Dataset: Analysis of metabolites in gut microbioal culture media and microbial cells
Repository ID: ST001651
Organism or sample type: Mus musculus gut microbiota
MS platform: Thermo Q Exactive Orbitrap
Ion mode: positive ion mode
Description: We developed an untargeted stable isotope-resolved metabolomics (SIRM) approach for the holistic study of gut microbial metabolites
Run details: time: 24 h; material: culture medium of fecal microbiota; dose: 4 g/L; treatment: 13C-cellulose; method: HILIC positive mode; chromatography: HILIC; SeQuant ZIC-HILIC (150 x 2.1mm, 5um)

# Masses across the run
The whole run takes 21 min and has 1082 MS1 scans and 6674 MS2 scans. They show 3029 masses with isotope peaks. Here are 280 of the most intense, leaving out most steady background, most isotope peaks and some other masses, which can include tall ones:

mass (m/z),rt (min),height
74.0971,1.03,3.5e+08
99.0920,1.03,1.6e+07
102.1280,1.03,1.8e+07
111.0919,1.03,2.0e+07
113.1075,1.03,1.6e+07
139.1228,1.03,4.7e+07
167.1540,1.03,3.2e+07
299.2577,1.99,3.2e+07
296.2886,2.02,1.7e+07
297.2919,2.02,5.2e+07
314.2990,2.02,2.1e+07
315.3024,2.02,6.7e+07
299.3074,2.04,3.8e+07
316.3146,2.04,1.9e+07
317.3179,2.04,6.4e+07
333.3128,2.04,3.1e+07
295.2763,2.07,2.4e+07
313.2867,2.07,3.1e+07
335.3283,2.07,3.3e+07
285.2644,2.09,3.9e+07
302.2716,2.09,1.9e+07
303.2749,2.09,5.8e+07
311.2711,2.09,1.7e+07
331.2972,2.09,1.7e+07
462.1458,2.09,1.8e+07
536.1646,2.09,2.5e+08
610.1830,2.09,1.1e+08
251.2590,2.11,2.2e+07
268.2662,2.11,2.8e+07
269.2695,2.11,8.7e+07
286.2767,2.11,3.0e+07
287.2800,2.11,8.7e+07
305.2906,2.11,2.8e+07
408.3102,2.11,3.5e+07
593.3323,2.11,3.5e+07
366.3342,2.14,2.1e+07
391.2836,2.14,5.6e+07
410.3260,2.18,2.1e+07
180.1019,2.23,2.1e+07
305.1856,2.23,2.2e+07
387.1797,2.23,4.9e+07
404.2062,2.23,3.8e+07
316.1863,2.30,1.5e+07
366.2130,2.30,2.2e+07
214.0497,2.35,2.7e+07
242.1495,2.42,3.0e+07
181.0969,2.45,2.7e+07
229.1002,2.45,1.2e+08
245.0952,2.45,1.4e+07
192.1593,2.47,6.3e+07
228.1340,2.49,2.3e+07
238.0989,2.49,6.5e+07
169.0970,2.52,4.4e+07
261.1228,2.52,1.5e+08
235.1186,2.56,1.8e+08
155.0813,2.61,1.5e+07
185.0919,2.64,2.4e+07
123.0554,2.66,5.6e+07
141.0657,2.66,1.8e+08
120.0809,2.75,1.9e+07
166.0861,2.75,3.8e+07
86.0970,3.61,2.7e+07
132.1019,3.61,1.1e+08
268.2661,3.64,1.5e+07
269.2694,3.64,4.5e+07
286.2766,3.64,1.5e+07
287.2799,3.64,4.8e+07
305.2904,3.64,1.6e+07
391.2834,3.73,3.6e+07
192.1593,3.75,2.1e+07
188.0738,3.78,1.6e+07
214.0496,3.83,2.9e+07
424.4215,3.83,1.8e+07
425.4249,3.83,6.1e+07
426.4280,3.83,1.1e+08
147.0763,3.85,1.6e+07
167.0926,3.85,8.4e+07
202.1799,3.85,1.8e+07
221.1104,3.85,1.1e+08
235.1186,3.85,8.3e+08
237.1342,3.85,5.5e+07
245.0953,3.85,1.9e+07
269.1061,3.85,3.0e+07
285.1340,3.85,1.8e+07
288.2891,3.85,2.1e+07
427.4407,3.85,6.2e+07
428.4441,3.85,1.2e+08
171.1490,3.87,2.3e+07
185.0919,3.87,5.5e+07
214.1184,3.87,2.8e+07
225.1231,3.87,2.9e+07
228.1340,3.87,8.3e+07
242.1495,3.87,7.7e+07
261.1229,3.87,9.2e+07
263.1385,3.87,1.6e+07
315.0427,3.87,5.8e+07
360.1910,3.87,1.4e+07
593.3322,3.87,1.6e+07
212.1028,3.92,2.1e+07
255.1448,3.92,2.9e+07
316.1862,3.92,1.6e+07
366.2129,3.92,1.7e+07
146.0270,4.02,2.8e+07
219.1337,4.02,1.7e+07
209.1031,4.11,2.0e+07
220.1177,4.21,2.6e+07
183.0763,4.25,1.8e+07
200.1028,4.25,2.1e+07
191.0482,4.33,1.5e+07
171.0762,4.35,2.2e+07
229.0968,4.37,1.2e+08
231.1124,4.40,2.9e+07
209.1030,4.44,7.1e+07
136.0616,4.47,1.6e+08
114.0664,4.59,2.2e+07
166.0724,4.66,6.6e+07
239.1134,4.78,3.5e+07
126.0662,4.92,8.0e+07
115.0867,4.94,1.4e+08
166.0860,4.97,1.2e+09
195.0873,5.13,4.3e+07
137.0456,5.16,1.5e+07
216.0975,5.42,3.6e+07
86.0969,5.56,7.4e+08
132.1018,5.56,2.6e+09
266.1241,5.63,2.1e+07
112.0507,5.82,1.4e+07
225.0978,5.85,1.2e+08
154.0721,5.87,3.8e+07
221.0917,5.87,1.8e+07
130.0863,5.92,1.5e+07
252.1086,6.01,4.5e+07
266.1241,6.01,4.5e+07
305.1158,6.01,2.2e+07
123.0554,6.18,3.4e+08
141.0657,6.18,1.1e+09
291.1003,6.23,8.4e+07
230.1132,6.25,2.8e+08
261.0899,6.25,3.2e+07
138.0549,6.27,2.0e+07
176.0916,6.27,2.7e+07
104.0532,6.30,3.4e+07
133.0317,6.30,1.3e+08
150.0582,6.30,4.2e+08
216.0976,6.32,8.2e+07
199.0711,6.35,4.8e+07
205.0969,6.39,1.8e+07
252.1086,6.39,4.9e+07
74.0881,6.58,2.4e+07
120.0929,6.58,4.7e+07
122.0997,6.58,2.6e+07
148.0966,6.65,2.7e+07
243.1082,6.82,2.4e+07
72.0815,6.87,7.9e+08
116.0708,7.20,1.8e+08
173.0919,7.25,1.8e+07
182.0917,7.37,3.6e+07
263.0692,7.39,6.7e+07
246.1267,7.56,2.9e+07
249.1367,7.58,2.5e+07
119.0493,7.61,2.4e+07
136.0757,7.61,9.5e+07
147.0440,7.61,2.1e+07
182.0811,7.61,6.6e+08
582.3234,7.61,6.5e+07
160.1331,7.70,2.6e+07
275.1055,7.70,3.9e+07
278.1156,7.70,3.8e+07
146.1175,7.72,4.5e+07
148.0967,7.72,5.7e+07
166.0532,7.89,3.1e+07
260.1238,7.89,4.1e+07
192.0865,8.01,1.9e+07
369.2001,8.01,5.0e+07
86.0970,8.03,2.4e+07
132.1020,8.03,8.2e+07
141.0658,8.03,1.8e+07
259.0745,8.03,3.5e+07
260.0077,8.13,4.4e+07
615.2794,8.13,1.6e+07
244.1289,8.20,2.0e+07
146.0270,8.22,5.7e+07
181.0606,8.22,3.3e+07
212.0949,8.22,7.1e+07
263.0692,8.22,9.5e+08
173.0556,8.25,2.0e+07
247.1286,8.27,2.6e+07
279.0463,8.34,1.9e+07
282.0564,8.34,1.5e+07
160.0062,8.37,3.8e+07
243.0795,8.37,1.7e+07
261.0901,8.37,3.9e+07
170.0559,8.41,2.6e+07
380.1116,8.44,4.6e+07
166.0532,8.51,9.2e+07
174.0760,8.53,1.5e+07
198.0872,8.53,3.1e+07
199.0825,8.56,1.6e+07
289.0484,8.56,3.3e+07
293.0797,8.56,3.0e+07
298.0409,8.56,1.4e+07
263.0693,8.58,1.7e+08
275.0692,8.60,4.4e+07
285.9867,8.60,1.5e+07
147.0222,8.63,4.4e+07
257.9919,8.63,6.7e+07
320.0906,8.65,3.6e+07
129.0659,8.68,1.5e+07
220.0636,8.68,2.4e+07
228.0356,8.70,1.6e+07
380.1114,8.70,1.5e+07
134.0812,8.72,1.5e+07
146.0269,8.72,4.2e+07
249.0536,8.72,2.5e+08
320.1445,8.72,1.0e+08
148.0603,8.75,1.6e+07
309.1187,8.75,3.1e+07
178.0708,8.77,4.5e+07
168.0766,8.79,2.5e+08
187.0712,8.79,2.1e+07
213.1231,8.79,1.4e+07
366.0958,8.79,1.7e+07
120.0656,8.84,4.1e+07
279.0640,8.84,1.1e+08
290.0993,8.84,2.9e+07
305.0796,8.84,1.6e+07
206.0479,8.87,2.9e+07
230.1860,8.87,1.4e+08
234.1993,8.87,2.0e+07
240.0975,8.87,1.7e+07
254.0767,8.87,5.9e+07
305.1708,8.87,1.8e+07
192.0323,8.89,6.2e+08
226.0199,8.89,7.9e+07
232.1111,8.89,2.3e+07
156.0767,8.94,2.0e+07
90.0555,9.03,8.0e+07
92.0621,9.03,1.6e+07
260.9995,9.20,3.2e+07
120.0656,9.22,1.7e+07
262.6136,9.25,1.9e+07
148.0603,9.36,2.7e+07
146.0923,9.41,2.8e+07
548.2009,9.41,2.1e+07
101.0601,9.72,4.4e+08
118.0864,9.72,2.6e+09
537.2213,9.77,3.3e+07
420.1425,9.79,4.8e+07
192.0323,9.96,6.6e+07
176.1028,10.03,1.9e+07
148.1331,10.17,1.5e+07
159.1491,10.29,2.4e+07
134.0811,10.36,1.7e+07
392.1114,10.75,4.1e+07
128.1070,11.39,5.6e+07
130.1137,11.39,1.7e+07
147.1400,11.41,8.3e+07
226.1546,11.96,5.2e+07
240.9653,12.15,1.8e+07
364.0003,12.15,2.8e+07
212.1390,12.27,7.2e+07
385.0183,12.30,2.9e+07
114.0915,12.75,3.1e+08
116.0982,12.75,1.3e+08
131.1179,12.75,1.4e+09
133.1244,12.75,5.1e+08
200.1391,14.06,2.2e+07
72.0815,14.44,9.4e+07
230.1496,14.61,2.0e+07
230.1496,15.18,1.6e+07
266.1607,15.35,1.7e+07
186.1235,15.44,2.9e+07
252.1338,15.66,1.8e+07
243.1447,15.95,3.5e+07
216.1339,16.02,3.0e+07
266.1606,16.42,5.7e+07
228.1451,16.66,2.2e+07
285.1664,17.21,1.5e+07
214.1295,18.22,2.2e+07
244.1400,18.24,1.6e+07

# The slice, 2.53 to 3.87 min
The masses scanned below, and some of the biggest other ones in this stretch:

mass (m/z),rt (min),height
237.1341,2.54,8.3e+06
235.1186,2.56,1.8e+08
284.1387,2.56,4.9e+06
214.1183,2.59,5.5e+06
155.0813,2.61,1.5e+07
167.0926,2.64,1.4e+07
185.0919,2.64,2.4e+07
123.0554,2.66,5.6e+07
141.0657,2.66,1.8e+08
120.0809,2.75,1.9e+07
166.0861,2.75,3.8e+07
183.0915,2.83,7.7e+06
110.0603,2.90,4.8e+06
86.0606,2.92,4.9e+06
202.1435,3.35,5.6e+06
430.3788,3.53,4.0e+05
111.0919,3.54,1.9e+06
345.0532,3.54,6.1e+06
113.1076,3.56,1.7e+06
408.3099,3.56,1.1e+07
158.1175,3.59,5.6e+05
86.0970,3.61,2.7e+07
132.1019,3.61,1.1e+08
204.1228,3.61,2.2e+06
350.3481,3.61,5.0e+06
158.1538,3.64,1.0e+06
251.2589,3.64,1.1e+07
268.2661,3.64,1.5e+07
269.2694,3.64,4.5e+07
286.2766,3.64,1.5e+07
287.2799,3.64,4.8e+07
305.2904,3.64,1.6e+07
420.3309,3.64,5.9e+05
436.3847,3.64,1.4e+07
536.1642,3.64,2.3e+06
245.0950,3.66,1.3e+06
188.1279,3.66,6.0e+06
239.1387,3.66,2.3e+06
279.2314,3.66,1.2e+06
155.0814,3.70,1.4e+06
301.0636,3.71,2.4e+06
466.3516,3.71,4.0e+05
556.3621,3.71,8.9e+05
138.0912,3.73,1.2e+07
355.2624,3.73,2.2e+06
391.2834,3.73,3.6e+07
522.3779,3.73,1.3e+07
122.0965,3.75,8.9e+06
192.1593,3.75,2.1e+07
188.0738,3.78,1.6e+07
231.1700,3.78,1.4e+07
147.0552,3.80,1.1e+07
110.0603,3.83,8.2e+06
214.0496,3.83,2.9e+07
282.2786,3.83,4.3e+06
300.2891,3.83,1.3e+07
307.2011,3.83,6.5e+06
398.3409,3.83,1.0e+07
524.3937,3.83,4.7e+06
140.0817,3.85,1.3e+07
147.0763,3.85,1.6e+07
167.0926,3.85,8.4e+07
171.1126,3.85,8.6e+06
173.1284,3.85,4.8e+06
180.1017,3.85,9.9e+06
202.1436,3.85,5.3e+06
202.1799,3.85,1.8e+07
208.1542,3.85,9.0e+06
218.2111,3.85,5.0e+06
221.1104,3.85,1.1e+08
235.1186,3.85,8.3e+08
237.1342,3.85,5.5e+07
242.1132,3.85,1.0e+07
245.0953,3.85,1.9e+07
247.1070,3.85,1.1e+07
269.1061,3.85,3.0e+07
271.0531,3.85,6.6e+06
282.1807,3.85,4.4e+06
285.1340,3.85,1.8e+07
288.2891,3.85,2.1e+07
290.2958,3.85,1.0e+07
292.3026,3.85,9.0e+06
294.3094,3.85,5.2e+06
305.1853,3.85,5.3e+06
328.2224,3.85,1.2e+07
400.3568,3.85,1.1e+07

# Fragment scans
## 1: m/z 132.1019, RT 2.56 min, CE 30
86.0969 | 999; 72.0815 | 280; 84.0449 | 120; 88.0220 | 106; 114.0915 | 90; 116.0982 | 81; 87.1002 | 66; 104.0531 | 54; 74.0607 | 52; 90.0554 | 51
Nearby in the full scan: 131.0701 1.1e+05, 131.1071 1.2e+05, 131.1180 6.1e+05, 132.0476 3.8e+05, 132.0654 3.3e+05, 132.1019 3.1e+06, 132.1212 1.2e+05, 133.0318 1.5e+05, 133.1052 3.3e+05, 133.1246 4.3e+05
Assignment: C6H14NO2+; most likely C6H13NO2 as [M+H]+. No structure assigned. Estimated probability 0.97. Class: Carboxylic acids and derivatives.
Peak formulas, by exact mass:
- 114.0915 C6H12NO+ (loss of H2O)
- 90.0554 C3H8NO2+ (loss of C3H6)
- 86.0969 C5H12N+ (loss of CH2O2)
- 84.0449 C4H6NO+
- 74.0607 C3H8NO+ (loss of C3H6O)
- 72.0815 C4H10N+ (loss of C2H4O2)
Possible structures for C6H13NO2 [M+H]+ (probability):
- Leucine, CC(C)CC(N)C(=O)O 0.29
- Isoleucine, CCC(C)C(N)C(=O)O 0.10
- none of these 0.61

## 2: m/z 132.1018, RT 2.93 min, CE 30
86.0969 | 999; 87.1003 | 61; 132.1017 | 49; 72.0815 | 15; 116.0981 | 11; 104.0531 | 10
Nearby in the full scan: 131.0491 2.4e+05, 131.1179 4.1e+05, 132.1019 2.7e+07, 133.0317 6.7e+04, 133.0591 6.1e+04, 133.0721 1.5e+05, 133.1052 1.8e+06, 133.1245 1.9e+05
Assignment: C6H14NO2+; most likely C6H13NO2 as [M+H]+. No structure assigned. Estimated probability 0.84. Class: Carboxylic acids and derivatives.
Peak formulas, by exact mass:
- 132.1017 precursor
- 86.0969 C5H12N+ (loss of CH2O2)
Possible structures for C6H13NO2 [M+H]+ (probability):
- Leucine, CC(C)CC(N)C(=O)O 0.34
- none of these 0.66

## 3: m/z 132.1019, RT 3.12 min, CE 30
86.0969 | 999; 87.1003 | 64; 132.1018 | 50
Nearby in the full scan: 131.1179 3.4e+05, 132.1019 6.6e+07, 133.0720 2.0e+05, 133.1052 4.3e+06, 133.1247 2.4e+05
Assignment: C6H14NO2+; most likely C6H13NO2 as [M+H]+. No structure assigned. Estimated probability 0.99. Class: Carboxylic acids and derivatives.
Peak formulas, by exact mass:
- 132.1018 precursor
- 86.0969 C5H12N+ (loss of CH2O2)
Possible structures for C6H13NO2 [M+H]+ (probability):
- Leucine, CC(C)CC(N)C(=O)O 0.19
- Isoleucine, CCC(C)C(N)C(=O)O 0.09
- none of these 0.72

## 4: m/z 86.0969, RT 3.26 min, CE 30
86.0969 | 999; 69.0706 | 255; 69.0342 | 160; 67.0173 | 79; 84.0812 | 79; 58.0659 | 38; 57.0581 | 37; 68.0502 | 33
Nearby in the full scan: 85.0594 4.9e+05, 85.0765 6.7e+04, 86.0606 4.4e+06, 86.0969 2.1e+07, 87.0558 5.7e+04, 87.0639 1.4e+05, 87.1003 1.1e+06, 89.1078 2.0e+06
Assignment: This mass peaks at the same time as that of scan 1, whose fragments include this mass, so it may be a piece broken off in the ion source. Without that clue: Tentative composition C5H12N+.

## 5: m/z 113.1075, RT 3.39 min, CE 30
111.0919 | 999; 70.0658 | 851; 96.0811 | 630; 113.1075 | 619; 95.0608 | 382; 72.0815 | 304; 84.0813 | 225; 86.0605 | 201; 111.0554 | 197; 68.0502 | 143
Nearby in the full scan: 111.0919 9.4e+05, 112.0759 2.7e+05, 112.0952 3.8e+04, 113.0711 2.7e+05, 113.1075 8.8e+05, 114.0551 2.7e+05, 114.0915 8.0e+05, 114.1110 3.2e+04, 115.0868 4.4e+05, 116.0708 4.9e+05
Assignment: Composition C6H13N2+; not identified further. Estimated probability 0.98.
Peak formulas, by exact mass:
- 113.1075 precursor
- 96.0811 C6H10N+ (loss of NH3)
- 84.0813 C5H10N+ (loss of CH3N)
- 72.0815 C4H10N+ (loss of C2H3N)
- 70.0658 C4H8N+ (loss of C2H5N)
- 68.0502 C4H6N+ (loss of C2H7N)

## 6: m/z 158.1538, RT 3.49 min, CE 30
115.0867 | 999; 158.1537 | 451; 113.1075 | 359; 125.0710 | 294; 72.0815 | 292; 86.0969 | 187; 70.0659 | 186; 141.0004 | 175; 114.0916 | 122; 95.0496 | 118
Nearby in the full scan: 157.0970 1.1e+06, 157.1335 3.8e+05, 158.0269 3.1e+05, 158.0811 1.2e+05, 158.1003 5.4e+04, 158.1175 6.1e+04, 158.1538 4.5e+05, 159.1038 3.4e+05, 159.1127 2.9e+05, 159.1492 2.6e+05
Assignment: C9H20NO+; most likely C9H19NO as [M+H]+. No structure assigned. Some main peaks are unassigned, so the spectrum may be mixed. The spectrum may be mixed.

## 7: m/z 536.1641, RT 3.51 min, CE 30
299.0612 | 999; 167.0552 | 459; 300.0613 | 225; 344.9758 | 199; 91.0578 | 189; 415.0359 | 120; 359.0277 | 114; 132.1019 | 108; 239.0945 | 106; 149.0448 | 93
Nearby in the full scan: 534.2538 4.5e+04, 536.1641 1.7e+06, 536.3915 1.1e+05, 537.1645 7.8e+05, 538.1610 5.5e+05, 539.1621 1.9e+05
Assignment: Likely siloxane background ion. Estimated probability 0.95.

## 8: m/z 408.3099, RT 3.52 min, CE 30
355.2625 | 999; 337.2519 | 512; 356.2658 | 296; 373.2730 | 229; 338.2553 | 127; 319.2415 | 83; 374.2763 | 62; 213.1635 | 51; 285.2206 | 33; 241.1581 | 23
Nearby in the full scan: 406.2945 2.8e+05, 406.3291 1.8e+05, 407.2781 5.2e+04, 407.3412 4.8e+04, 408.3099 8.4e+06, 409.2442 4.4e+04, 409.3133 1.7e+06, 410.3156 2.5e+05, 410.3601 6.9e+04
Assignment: C24H42NO4+; most likely C24H38O4 as [M+NH4]+. No structure assigned. Estimated probability 0.93. Class: Steroids and steroid derivatives.
Peak formulas, by exact mass:
- 373.2730 C24H37O3+ (loss of H2O + NH3)
- 355.2625 C24H35O2+ (loss of 2 H2O + NH3)
- 337.2519 C24H33O+
- 319.2415 C24H31+
- 213.1635 C16H21+
Possible structures for C24H38O4 [M+NH4]+ (probability):
- 12alpha-hydroxy-3-oxo-5beta-cholan-24-oate, CC(CCC(=O)O)C1CCC2C3CCC4CC(=O)CCC4(C)C3CC(O)C12C 0.28
- 7alpha-hydroxy-3-oxo-5beta-cholan-24-oate, CC(CCC(=O)O)C1CCC2C3C(O)CC4CC(=O)CCC4(C)C3CCC12C 0.21
- CC(CCC(=O)O)C1CCC2C3CC(=O)C4CC(O)CCC4(C)C3CCC12C 0.03
- none of these 0.48

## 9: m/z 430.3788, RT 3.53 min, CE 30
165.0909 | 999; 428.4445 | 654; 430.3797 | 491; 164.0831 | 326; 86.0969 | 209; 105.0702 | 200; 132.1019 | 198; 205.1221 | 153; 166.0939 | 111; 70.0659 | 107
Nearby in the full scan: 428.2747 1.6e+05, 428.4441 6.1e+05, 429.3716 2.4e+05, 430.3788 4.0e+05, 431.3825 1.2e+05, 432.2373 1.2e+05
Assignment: By mass alone: 105.0702 C8H9+, 86.0969 C5H12N+, 70.0659 C4H8N+. Often a marker: 86.0969 (leucine or isoleucine immonium); isomers are possible. No confident formula. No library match.

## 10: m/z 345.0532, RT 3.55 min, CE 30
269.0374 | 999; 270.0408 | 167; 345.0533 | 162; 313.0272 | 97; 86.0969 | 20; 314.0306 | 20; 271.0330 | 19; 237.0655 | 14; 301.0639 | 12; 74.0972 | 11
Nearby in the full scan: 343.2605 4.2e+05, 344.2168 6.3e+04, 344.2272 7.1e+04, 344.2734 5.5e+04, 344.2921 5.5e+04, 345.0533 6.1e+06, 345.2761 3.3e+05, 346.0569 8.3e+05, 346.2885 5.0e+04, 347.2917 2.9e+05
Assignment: Ranked ion formulas (unconfirmed): C16H13N2O5S+ 0.51. Top candidate: [M+H]+ of C16H12N2O5S. If C16H13N2O5S+: fragment formulas: 313.0272 C15H9N2O4S+, 269.0374 C14H9N2O2S+. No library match.

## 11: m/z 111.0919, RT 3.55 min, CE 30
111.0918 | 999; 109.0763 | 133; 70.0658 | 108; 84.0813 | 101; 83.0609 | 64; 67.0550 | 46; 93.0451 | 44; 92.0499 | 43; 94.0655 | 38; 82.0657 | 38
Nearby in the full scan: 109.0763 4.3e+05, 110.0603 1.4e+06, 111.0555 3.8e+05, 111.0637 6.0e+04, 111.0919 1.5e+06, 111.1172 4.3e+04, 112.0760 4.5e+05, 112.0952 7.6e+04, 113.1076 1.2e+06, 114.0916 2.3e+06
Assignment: Composition C6H11N2+; not identified further. Estimated probability 0.97.
Peak formulas, by exact mass:
- 111.0918 precursor
- 94.0655 C6H8N+ (loss of NH3)
- 84.0813 C5H10N+ (loss of HCN)
- 83.0609 C4H7N2+ (loss of C2H4)
- 82.0657 C5H8N+ (loss of CH3N)
- 70.0658 C4H8N+ (loss of C2H3N)
- 67.0550 C5H7+ (loss of CH4N2)

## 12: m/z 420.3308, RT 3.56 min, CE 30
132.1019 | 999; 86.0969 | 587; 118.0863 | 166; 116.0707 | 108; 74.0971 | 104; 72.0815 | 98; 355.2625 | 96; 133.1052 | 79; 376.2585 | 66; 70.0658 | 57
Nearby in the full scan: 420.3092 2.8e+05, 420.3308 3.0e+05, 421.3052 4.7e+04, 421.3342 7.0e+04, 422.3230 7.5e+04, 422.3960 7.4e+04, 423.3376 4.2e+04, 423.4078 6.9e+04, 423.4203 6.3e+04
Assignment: Tentative composition C22H46NO6+. This spectrum alone may not be enough to confirm it. Estimated probability 0.67.

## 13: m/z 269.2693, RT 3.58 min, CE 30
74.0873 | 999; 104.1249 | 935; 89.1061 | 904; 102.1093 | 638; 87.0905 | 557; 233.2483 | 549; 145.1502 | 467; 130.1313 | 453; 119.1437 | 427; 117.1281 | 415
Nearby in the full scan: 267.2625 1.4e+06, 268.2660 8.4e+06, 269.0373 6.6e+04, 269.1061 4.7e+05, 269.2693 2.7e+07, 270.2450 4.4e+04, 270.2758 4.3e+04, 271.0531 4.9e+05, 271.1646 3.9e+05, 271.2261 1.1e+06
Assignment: Precursor loses 2 H2O to 233.2483. No confident formula. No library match.

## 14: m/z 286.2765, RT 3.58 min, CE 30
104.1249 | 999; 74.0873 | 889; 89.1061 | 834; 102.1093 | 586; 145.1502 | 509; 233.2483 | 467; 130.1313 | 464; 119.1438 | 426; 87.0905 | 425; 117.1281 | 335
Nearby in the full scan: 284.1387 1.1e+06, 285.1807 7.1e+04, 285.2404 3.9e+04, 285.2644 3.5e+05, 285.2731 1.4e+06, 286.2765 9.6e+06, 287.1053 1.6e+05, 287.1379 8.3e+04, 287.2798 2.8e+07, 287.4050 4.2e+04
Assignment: By mass alone: 117.1281 C7H17O+. No confident formula. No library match.

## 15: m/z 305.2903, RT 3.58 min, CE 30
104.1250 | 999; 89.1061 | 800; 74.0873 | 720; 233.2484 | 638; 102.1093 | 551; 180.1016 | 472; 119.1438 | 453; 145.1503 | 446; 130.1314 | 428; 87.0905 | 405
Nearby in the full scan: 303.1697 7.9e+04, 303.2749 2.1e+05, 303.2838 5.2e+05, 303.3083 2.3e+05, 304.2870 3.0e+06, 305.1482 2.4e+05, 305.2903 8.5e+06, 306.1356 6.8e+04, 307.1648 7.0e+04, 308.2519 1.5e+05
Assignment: No confident formula. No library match.

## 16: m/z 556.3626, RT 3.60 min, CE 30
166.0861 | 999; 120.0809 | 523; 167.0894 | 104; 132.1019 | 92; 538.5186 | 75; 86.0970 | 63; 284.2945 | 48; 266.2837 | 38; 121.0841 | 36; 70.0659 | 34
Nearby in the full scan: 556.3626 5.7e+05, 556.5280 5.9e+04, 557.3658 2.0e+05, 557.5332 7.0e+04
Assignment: Likely Phe-CA, CC(CCC(=O)NC(Cc1ccccc1)C(=O)O)C1CCC2C3C(O)CC4CC(O)CCC4(C)C3CC(O)C12C or a close isomer (C33H49NO6, [M+H]+). Estimated probability 0.89. Class: Steroids and steroid derivatives.
Peak formulas, by exact mass:
- 284.2945 C18H38NO+
- 166.0861 C9H12NO2+
- 132.1019 C6H14NO2+
- 120.0809 C8H10N+
- 86.0970 C5H12N+

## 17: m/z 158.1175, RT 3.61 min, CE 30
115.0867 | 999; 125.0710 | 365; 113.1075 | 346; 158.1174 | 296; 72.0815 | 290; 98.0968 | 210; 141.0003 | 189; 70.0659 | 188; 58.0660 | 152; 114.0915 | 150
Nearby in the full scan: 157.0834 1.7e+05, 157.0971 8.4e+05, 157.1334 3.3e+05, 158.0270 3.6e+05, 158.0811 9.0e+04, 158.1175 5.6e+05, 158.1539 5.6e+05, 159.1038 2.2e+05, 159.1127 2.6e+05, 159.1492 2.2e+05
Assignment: C8H16NO2+; most likely C8H15NO2 as [M+H]+. No structure assigned. The spectrum may be mixed.

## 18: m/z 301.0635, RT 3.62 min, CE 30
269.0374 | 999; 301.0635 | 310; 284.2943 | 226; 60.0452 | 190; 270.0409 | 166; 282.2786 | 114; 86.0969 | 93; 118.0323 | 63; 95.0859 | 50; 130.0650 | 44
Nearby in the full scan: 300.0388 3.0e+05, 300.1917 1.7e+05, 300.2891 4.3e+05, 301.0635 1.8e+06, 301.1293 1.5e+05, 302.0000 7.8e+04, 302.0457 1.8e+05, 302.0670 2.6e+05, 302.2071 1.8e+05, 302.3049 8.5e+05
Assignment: Precursor loses CH4O to 269.0374. By mass alone: 95.0859 C7H11+, 86.0969 C5H12N+, 60.0452 C2H6NO+. Ranked ion formulas (unconfirmed): C15H13N2O3S+ 0.31. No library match.

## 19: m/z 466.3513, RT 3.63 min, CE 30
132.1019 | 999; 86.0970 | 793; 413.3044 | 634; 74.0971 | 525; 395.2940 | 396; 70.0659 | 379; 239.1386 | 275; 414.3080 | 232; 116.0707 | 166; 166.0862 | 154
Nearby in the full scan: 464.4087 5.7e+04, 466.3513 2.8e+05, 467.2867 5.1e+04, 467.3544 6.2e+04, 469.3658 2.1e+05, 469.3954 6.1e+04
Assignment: Tentative composition C27H48NO5+. Estimated probability 0.65.
Peak formulas, by exact mass:
- 413.3044 C27H41O3+ (loss of 2 H2O + NH3)
- 395.2940 C27H39O2+
- 166.0862 C9H12NO2+

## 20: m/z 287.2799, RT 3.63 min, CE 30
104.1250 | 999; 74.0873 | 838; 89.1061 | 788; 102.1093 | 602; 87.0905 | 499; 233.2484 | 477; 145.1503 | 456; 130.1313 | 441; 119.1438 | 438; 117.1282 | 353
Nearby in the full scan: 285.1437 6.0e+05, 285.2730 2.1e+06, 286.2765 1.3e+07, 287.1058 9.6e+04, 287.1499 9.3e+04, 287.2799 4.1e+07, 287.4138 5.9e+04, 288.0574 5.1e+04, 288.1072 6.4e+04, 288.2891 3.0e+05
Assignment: Precursor loses 3 H2O to 233.2484. No confident formula. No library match.

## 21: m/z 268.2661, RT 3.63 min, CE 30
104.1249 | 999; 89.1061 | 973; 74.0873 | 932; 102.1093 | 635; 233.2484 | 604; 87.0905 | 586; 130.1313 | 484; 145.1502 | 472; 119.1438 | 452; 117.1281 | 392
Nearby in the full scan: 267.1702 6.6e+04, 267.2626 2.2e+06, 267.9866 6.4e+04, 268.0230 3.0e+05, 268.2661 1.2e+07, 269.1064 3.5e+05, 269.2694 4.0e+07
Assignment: By mass alone: 117.1281 C7H17O+. No confident formula. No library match.

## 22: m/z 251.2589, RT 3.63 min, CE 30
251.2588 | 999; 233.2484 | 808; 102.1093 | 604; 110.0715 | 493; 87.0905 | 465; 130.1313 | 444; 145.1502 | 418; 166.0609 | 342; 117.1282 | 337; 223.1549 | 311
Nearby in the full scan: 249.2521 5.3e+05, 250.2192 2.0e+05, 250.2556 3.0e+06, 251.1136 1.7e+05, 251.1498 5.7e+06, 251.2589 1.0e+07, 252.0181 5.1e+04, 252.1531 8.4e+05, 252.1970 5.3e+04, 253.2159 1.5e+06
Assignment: Precursor loses H2O to 233.2484. No confident formula. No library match.

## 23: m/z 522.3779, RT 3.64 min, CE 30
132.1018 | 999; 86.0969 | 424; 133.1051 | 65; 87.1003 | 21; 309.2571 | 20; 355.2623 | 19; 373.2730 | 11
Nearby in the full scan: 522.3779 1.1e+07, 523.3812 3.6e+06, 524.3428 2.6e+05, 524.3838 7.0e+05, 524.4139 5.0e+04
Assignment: Tentative composition C30H52NO6+. Estimated probability 0.84.
Peak formulas, by exact mass:
- 132.1018 C6H14NO2+
- 86.0969 C5H12N+
Possible structures for C30H51NO6 [M+H]+ (probability):
- CCC(C)C(NC1CCC2(C)C(C1)CC(O)C1C2CC(O)C2(C)C(C(C)CCC(=O)O)CCC12)C(=O)O 0.10
- CC(C)CC(NC1CCC2(C)C(C1)CC(O)C1C2CC(O)C2(C)C(C(C)CCC(=O)O)CCC12)C(=O)O 0.04
- CC(C)CC(NC(=O)CCC(C)C1CCC2C3C(O)C(O)C4CC(O)CCC4(C)C3CCC12C)C(=O)O (in silico) 0.03
- none of these 0.83

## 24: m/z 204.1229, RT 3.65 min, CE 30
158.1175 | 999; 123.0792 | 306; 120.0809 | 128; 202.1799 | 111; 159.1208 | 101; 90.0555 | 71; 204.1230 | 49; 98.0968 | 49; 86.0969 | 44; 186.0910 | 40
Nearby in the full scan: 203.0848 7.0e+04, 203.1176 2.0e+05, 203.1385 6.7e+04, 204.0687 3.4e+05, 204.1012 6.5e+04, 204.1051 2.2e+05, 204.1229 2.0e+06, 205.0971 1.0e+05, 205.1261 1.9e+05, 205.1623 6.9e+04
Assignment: Composition C9H18NO4+; not identified further. Estimated probability 1.00. Class: Carboxylic acids and derivatives.
Peak formulas, by exact mass:
- 204.1230 precursor
- 158.1175 C8H16NO2+ (loss of CH2O2)
- 120.0809 C8H10N+
- 98.0968 C6H12N+
- 90.0555 C3H8NO2+
- 86.0969 C5H12N+

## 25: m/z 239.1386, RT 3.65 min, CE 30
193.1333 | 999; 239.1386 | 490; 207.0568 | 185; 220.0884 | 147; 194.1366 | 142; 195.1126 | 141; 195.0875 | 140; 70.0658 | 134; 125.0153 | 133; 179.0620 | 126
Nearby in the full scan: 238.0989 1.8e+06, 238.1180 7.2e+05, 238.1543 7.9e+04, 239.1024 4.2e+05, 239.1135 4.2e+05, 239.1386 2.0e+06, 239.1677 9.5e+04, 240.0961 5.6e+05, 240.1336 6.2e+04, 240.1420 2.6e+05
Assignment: Tentative composition C12H19N2O3+. Estimated probability 0.65.
Peak formulas, by exact mass:
- 239.1386 precursor
- 195.1126 C10H15N2O2+ (loss of C2H4O)
- 193.1333 C11H17N2O+ (loss of CH2O2)
- 70.0658 C4H8N+

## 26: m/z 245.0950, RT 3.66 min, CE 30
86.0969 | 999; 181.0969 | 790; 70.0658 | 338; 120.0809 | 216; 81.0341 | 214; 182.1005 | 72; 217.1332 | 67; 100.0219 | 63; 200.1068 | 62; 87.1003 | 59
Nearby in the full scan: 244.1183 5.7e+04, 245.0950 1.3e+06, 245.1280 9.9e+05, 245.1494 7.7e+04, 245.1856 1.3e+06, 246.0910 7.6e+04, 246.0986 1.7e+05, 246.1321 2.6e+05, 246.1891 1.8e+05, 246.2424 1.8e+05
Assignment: C10H17N2O3S+; most likely C10H16N2O3S as [M+H]+. No structure assigned. Estimated probability 0.77. Class: Carboxylic acids and derivatives. The spectrum may be mixed.
Peak formulas, by exact mass:
- 181.0969 C9H13N2O2+ (loss of CH4OS)
- 120.0809 C8H10N+
- 100.0219 C4H6NS+
- 86.0969 C5H12N+
- 81.0341 C5H5O+
- 70.0658 C4H8N+
Possible structures for C10H16N2O3S [M+H]+ (probability):
- Cyclo(L-Pro-OMet), C[S+]([O-])CCC1NC(=O)C2CCCN2C1=O 0.20
- none of these 0.80

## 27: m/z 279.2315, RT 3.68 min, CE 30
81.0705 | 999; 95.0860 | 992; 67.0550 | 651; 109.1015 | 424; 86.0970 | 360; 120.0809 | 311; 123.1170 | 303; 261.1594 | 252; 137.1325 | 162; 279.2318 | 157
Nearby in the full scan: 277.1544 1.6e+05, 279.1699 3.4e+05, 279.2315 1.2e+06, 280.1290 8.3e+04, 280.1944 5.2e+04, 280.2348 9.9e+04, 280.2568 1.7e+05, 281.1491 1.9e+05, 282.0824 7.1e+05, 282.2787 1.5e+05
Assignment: By mass alone: 137.1325 C10H17+, 123.1170 C9H15+, 109.1015 C8H13+, 95.0860 C7H11+, 86.0970 C5H12N+, 81.0705 C6H9+, 67.0550 C5H7+. Often a marker: 86.0970 (leucine or isoleucine immonium); isomers are possible. No confident formula. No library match.

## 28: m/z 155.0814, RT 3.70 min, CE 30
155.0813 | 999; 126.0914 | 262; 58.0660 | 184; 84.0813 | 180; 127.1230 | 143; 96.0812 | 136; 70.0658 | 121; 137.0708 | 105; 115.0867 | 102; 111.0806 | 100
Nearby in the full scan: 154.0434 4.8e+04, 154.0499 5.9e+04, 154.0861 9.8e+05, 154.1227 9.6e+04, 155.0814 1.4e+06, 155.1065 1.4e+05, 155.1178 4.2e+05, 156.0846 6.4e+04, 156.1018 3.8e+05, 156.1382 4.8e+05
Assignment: Composition C7H11N2O2+; not identified further. May be an in-source fragment. Estimated probability 0.97.
Peak formulas, by exact mass:
- 155.0813 precursor
- 137.0708 C7H9N2O+ (loss of H2O)
- 96.0812 C6H10N+ (loss of CHNO2)
- 84.0813 C5H10N+ (loss of C2HNO2)
- 70.0658 C4H8N+ (loss of C3H3NO2)
- 58.0660 C3H8N+ (loss of C4H3NO2)

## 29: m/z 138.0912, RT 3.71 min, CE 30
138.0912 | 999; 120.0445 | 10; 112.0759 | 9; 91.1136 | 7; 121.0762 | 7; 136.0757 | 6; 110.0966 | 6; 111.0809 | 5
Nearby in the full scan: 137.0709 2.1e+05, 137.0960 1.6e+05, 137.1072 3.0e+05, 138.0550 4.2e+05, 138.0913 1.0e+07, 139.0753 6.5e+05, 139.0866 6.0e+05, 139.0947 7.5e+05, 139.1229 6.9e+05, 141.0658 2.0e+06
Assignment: Composition C8H12NO+; not identified further.

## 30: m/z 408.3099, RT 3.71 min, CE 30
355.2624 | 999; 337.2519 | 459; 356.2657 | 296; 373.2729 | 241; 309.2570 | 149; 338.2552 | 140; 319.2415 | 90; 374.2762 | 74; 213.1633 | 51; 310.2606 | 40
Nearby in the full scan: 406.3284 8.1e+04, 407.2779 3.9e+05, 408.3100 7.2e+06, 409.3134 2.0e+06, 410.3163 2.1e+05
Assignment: Tentatively 7alpha-hydroxy-3-oxo-5beta-cholan-24-oate, CC(CCC(=O)O)C1CCC2C3C(O)CC4CC(=O)CCC4(C)C3CCC12C or a related isomer (C24H38O4, [M+NH4]+). Estimated probability 0.66. Class: Steroids and steroid derivatives.
Peak formulas, by exact mass:
- 373.2729 C24H37O3+ (loss of H2O + NH3)
- 355.2624 C24H35O2+ (loss of 2 H2O + NH3)
- 337.2519 C24H33O+
- 319.2415 C24H31+
- 309.2570 C23H33+
- 213.1633 C16H21+

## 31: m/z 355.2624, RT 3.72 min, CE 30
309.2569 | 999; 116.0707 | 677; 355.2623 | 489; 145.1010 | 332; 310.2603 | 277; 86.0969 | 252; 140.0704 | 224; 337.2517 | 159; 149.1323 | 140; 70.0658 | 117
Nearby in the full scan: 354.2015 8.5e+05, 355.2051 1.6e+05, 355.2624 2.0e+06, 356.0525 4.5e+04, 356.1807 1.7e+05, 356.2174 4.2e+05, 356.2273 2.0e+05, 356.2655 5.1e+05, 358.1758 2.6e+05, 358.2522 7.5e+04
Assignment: Precursor loses H2O to 337.2517, CH2O2 to 309.2569. By mass alone: 149.1323 C11H17+, 145.1010 C11H13+, 116.0707 C5H10NO2+, 86.0969 C5H12N+, 70.0658 C4H8N+. Often a marker: 86.0969 (leucine or isoleucine immonium); isomers are possible. No confident formula. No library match.

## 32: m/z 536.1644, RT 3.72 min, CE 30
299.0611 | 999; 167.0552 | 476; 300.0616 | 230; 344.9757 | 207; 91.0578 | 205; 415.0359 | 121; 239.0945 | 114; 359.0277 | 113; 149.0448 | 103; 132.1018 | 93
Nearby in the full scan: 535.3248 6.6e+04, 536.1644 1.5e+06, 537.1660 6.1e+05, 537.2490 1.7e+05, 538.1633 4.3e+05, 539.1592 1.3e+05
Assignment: Likely siloxane background ion. Estimated probability 0.95.

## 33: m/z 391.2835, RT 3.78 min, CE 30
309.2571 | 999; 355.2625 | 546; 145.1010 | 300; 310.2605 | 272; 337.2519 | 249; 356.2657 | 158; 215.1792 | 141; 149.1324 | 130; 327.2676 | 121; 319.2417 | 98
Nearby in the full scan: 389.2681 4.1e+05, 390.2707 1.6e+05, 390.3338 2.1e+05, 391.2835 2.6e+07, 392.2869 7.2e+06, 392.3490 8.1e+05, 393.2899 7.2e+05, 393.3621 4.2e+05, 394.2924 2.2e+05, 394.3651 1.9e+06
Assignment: [M+H]+ of 12-Ketolithocholic acid (C24H38O4); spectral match. CC(CCC(=O)O)C1CCC2C3CCC4CC(O)CCC4(C)C3CC(=O)C12C. Class: Lipids and lipid-like molecules > Steroids and steroid derivatives.
Peak formulas, by exact mass:
- 355.2625 C24H35O2+ (loss of 2 H2O)
- 337.2519 C24H33O+ (loss of 3 H2O)
- 327.2676 C23H35O+ (loss of CH2O2 + H2O)
- 319.2417 C24H31+
- 309.2571 C23H33+
- 215.1792 C16H23+
- 149.1324 C11H17+
- 145.1010 C11H13+

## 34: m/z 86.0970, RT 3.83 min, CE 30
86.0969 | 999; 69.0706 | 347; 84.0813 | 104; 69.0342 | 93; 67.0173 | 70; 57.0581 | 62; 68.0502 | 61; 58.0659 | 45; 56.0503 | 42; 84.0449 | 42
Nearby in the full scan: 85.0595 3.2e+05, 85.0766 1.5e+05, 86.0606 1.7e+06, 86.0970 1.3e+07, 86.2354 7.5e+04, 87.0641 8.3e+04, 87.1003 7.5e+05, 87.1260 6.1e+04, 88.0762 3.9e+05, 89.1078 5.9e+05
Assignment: This mass peaks at the same time as that of scan 1, whose fragments include this mass, so it may be a piece formed before the scan. From this scan alone: Tentative composition C5H12N+. Estimated probability 0.80.
Peak formulas, by exact mass:
- 86.0969 precursor
- 69.0706 C5H9+ (loss of NH3)
- 58.0659 C3H8N+ (loss of C2H4)
- 56.0503 C3H6N+ (loss of C2H6)
Possible structures for C5H11N [M+H]+ (probability):
- Piperidine, C1CCNCC1 0.10
- N-methylbutan-1-imine, CCCC=NC 0.06
- Cyclopentylamine, NC1CCCC1 0.05
- none of these 0.79

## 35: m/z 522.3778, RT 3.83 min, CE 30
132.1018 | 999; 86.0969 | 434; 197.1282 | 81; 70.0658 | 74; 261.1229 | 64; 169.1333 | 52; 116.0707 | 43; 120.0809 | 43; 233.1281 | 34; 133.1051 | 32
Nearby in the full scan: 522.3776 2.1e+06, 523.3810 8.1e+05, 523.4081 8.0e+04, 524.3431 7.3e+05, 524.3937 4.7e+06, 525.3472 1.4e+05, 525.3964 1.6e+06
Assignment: Tentative composition C30H52NO6+. Estimated probability 0.84.
Peak formulas, by exact mass:
- 132.1018 C6H14NO2+
- 120.0809 C8H10N+
- 116.0707 C5H10NO2+
- 86.0969 C5H12N+
- 70.0658 C4H8N+
Possible structures for C30H51NO6 [M+H]+ (probability):
- CCC(C)C(NC1CCC2(C)C(C1)CC(O)C1C2CC(O)C2(C)C(C(C)CCC(=O)O)CCC12)C(=O)O 0.10
- CC(C)CC(NC1CCC2(C)C(C1)CC(O)C1C2CC(O)C2(C)C(C(C)CCC(=O)O)CCC12)C(=O)O 0.04
- CC(C)CC(NC(=O)CCC(C)C1CCC2C3C(O)C(O)C4CC(O)CCC4(C)C3CCC12C)C(=O)O (in silico) 0.03
- none of these 0.83

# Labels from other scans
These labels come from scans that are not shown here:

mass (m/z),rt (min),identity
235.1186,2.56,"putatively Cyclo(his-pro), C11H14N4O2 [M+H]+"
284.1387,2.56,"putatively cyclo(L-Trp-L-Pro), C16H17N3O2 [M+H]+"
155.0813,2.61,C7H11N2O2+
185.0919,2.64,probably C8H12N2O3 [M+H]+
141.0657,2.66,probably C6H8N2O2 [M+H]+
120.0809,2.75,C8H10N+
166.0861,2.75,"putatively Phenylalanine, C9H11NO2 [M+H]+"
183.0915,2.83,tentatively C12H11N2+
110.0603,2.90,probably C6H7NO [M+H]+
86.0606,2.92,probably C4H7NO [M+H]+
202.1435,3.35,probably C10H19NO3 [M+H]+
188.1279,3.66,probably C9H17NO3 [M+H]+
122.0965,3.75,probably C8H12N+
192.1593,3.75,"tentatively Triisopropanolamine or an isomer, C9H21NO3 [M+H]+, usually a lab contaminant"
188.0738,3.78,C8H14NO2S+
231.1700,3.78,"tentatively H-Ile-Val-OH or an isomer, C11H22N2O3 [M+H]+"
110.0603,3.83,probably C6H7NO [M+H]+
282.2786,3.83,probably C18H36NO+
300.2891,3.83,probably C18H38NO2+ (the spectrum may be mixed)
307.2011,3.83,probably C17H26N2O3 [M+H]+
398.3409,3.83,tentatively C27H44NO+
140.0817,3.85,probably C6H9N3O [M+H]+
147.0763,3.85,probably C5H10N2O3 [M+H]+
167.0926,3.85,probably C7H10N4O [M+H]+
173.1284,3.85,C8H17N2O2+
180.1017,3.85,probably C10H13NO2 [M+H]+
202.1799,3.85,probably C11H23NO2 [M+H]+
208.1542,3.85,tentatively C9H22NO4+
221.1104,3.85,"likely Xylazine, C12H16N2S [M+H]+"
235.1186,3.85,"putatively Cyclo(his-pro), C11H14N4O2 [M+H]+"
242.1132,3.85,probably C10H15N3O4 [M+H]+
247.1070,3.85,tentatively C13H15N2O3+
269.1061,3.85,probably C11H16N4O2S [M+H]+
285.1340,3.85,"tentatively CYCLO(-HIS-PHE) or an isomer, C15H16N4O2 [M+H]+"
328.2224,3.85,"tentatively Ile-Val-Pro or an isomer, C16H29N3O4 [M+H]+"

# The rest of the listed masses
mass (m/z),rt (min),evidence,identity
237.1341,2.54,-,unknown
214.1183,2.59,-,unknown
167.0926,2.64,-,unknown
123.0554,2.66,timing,probably [M+H-H2O]+ of the molecule that gives 141.0657 (C6H8N2O2)
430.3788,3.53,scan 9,unknown
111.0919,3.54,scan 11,C6H11N2+
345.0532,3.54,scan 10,unknown
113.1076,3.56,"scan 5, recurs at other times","C6H13N2+ (perhaps background, or a peak's tail)"
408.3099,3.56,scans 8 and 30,"tentatively 7alpha-hydroxy-3-oxo-5beta-cholan-24-oate or an isomer, C24H38O4 [M+NH4]+"
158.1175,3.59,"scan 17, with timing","C8H16NO2+, probably an in-source fragment of the molecule that gives 204.1228 (C9H18NO4+)"
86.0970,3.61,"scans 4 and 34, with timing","C5H12N+, probably an in-source fragment of the molecule that gives 132.1019 (C6H13NO2)"
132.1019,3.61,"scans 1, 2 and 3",probably C6H13NO2 [M+H]+
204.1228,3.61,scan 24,C9H18NO4+
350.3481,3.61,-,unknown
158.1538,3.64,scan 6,probably C9H19NO [M+H]+ (the spectrum may be mixed)
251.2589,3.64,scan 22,unknown
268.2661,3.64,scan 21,unknown
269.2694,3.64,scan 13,unknown
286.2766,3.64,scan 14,unknown
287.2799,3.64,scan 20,unknown
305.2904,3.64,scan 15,unknown
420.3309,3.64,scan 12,tentatively C22H46NO6+
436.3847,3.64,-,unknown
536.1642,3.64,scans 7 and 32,probably a siloxane background ion
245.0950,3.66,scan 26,probably C10H16N2O3S [M+H]+ (the spectrum may be mixed)
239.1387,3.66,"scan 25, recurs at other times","tentatively C12H19N2O3+ (perhaps background, or a peak's tail)"
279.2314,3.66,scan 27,unknown
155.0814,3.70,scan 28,C7H11N2O2+
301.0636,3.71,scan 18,unknown
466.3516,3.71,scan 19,tentatively C27H48NO5+
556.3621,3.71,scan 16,"likely Phe-CA or an isomer, C33H49NO6 [M+H]+"
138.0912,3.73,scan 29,probably C8H12NO+
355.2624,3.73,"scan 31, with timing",probably [M+H-2H2O]+ of the molecule that gives 391.2834 (putatively 12-Ketolithocholic acid)
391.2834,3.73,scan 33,"putatively 12-Ketolithocholic acid, C24H38O4 [M+H]+"
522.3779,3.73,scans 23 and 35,tentatively C30H52NO6+
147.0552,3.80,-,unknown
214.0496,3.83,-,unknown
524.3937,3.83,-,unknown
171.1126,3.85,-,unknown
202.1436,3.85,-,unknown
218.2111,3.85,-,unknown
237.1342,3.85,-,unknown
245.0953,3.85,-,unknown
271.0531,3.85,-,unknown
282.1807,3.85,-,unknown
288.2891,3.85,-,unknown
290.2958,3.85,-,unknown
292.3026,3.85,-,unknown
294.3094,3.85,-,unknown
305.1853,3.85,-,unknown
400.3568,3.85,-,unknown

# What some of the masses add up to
- At 2.66 min, 2 masses probably come from one molecule, C6H8N2O2: 141.0657 [M+H]+ and 123.0554 [M+H-H2O]+.
- At 3.61 min, 2 masses probably come from one molecule, C6H13NO2: 132.1019 [M+H]+ and 86.0970 fragment.
- At 3.73 min, 2 masses probably come from one molecule, putatively 12-Ketolithocholic acid (C24H38O4): 391.2834 [M+H]+ and 355.2624 [M+H-2H2O]+.